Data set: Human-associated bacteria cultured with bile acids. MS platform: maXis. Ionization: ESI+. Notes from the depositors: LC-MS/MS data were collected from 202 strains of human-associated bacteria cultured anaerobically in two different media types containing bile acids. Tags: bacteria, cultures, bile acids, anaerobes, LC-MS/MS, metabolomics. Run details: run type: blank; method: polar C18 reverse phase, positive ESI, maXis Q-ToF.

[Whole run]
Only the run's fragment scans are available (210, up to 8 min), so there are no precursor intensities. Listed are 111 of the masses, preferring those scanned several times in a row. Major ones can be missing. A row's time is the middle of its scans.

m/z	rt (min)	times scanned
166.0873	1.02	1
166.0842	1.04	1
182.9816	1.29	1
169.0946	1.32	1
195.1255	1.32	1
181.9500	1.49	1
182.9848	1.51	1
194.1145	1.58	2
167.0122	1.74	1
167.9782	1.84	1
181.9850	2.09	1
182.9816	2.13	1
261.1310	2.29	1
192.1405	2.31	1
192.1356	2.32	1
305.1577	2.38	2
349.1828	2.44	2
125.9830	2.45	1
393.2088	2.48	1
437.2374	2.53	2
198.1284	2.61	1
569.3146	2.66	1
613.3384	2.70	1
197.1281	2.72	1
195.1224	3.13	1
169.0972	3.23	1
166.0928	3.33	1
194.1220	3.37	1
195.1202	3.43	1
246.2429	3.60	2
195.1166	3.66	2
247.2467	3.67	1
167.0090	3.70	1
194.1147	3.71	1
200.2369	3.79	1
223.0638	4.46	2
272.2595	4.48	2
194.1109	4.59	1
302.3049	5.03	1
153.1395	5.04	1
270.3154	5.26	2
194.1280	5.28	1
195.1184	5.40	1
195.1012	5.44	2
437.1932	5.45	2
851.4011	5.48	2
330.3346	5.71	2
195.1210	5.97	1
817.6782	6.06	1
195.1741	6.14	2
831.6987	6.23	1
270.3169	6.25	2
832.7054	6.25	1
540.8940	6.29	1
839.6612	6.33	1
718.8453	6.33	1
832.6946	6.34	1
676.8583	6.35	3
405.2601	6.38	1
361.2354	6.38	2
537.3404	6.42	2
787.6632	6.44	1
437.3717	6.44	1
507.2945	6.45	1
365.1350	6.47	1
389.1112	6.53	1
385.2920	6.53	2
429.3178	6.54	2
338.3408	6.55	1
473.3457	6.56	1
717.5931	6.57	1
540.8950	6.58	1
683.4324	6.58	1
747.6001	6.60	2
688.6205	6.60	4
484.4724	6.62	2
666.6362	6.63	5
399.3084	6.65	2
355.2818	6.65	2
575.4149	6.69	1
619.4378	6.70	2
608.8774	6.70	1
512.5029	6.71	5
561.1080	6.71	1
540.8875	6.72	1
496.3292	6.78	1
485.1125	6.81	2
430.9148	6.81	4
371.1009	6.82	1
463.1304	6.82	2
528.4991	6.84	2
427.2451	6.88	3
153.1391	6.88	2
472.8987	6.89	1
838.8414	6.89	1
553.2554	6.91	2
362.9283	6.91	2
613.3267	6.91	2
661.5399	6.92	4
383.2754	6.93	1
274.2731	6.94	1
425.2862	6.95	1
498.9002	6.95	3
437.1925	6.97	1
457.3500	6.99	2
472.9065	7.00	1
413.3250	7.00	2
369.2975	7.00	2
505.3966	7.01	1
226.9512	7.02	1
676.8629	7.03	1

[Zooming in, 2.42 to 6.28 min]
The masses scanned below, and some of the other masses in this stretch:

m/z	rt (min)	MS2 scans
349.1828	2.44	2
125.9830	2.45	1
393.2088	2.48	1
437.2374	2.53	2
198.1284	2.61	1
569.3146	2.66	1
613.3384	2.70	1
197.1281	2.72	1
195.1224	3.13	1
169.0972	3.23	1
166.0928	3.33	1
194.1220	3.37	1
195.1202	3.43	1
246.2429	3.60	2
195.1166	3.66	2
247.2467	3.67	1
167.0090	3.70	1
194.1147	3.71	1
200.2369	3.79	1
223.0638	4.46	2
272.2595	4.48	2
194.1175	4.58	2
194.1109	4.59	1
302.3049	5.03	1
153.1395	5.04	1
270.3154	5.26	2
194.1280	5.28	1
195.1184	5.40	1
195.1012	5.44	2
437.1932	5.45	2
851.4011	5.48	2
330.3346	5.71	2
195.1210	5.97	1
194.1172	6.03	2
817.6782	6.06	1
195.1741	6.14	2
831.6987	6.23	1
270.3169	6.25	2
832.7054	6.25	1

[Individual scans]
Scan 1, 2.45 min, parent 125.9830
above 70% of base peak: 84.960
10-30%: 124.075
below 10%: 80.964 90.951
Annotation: Likely inorganic or metal-containing ion.

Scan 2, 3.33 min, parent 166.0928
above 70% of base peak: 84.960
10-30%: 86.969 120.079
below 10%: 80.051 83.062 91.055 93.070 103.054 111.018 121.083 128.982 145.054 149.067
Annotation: Unassigned.

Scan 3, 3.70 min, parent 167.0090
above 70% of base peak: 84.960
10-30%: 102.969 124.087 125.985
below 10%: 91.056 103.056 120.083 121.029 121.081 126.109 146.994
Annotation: Probably not a sample metabolite as such: calcium adduct ion, CaC3H8N2O2Na+. A better scan would help confirm this.

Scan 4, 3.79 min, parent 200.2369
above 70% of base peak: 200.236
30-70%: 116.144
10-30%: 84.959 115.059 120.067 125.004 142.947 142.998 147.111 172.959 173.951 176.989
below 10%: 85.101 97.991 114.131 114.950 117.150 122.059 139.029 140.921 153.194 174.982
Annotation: Ion formula probably C13H30N+.

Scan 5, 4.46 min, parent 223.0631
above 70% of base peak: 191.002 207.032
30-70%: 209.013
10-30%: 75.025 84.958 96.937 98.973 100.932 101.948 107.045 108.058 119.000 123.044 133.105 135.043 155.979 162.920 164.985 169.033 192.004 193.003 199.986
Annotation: Ion formula probably C9H19S3+. A better scan would help confirm this. Much of the strong signal is not assigned to this ion.

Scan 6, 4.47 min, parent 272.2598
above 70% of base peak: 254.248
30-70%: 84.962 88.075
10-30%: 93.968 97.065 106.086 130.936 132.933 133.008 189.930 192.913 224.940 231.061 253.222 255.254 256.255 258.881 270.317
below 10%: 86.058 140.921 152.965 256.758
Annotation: Ion formula C16H34NO2+; adduct and structure open. A better scan would help confirm this.

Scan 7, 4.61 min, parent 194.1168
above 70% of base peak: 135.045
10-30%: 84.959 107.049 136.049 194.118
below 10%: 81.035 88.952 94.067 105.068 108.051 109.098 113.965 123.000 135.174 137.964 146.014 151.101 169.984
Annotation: Ion formula C11H16NO2+; adduct and structure open. A better scan would help confirm this.
Peak assignments:
107.049 C7H7O+
135.045 C8H7O2+
194.118 C11H16NO2+ precursor
Chance of each structure:
13% (4-carboxyphenyl)methyl-trimethylazanium, C[N+](C)(C)Cc1ccc(C(=O)O)cc1 as [M]+
3% 2-phenyl-2-(trimethylazaniumyl)acetate, C[N+](C)(C)C(C(=O)[O-])c1ccccc1 as [M+H]+
3% C[N+](C)(C)CC(=O)c1ccc(O)cc1 as [M]+ (in silico)
81% none of these

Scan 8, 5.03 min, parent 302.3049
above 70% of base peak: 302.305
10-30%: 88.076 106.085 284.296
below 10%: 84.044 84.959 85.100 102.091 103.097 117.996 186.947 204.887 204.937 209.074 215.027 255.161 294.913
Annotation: Ion formula C18H40NO2+; adduct and structure open.
Peak assignments:
85.100 C6H13+
88.076 C4H10NO+
102.091 C5H12NO+
106.085 C4H12NO2+
284.296 C18H38NO+
302.305 C18H40NO2+ precursor

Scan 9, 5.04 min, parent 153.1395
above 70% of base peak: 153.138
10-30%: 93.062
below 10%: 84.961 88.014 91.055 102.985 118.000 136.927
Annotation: Ion formula probably C9H17N2+. A better scan would help confirm this.

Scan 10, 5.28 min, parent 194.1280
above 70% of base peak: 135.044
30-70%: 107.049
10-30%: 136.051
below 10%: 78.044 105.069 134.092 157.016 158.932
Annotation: Ion formula probably C10H16N3O+. Much of the strong signal is not assigned to this ion.

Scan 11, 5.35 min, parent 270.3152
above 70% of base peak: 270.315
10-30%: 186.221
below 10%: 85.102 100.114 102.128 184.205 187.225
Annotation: Ion formula C18H40N+; adduct and structure open. Class: Organonitrogen compounds. A better scan would help confirm this.
Peak assignments:
85.102 C6H13+
102.128 C6H16N+
184.205 C12H26N+
186.221 C12H28N+
270.315 C18H40N+ precursor

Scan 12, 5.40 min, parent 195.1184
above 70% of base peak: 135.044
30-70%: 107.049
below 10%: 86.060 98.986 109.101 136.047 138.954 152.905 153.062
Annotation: By mass alone: 109.101 C8H13+.

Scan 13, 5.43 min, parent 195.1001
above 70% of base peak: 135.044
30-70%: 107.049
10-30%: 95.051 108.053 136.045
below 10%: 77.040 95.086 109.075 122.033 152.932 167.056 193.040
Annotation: Ion formula probably C9H16NaO3+. A better scan would help confirm this. Much of the strong signal is not assigned to this ion.

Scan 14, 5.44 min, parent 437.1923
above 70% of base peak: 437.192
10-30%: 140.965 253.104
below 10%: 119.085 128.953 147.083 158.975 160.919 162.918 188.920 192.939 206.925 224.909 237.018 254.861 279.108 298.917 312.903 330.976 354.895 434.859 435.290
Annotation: Ion formula probably C24H30NaO6+. A better scan would help confirm this.

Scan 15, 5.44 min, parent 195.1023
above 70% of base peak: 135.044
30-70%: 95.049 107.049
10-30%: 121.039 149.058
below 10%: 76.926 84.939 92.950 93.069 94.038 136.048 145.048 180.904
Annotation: C11H15O3+; most likely C11H14O3 as [M+H]+. No structure assigned. A better scan would help confirm this.
Peak assignments:
95.049 C6H7O+
107.049 C7H7O+
135.044 C8H7O2+
Chance of each structure for C11H14O3 [M+H]+:
16% Ethyl 4-ethoxybenzoate, CCOC(=O)c1ccc(OCC)cc1
3% 1-(4-ethoxyphenyl)-2-methoxyethanone, CCOc1ccc(C(=O)COC)cc1
81% none of these

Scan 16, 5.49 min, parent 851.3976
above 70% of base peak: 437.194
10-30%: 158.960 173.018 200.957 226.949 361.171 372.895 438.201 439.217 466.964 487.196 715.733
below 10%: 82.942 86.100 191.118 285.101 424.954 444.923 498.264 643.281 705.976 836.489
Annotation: Ion formula probably C48H60NaO12+. A better scan would help confirm this.
Peak assignments:
361.171 C13H29O11+
438.201 C24H31NaO6+•

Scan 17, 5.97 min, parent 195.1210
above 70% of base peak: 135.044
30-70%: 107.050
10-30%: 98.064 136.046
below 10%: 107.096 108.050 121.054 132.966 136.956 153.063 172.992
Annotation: Ion formula C11H16NO2+; adduct and structure open. What was isolated is the M+1 isotope of that ion.

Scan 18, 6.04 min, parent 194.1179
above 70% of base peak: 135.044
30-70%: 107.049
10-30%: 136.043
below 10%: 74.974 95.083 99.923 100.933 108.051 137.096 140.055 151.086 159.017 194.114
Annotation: Ion formula C11H16NO2+; adduct and structure open. A better scan would help confirm this.
Peak assignments:
107.049 C7H7O+
135.044 C8H7O2+
137.096 C9H13O+

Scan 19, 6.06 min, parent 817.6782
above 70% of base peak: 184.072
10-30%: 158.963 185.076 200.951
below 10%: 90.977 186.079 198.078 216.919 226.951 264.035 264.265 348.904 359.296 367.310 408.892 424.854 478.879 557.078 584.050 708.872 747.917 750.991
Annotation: A weak lead: PC O-38:2, C46H90NO7P, [M+NH4]+.
Peak assignments:
184.072 C5H15NO4P+
359.296 C24H39O2+

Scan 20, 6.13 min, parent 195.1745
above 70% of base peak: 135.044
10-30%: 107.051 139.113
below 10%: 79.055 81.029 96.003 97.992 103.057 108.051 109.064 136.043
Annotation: C13H23O+; most likely C13H22O as [M+H]+. No structure assigned. Much of the strong signal is not assigned to this ion.

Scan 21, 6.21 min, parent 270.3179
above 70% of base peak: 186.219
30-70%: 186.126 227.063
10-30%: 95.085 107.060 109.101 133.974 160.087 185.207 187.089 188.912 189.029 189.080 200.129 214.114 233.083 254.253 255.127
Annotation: Unassigned.

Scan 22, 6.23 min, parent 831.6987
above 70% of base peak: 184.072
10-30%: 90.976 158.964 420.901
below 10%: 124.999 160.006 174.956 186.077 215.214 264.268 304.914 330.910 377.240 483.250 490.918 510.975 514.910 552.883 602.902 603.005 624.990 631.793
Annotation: Ion formula probably C47H96N2O7P+. A better scan would help confirm this.

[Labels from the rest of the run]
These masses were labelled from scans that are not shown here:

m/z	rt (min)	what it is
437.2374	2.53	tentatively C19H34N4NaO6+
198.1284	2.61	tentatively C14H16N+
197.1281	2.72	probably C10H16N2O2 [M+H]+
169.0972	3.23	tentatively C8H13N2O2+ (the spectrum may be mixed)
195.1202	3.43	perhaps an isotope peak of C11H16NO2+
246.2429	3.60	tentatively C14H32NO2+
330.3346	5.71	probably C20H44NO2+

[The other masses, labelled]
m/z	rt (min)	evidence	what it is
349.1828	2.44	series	probably a PEG-type polymer or detergent, one of a series 44.026 Da apart in neutral mass
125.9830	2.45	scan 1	probably an inorganic or metal-containing ion
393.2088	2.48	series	probably a PEG-type polymer or detergent, one of a series 44.026 Da apart in neutral mass
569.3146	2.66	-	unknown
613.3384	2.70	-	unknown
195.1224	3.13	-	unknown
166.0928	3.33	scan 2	unknown
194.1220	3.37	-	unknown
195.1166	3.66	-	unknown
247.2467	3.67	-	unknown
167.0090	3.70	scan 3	probably a calcium adduct ion
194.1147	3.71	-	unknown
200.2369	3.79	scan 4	tentatively C13H30N+
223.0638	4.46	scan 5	tentatively C9H19S3+ (the spectrum may be mixed)
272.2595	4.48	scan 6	probably C16H34NO2+
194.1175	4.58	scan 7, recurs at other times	probably C11H16NO2+ (perhaps background, or a peak's tail)
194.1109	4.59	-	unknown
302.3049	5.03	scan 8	C18H40NO2+
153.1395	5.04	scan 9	tentatively C9H17N2+
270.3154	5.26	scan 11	probably C18H40N+
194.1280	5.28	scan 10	tentatively C10H16N3O+ (the spectrum may be mixed)
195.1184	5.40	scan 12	unknown
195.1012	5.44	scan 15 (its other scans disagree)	probably C11H14O3 [M+H]+
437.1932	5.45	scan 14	tentatively C24H30NaO6+
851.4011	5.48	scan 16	tentatively C48H60NaO12+
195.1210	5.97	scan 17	perhaps an isotope peak of C11H16NO2+
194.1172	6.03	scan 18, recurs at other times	probably C11H16NO2+ (perhaps background, or a peak's tail)
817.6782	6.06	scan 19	tentatively PC O-38:2, C46H90NO7P [M+NH4]+
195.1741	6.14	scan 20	probably C13H22O [M+H]+ (the spectrum may be mixed)
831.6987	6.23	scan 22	tentatively C47H96N2O7P+
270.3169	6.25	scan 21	unknown
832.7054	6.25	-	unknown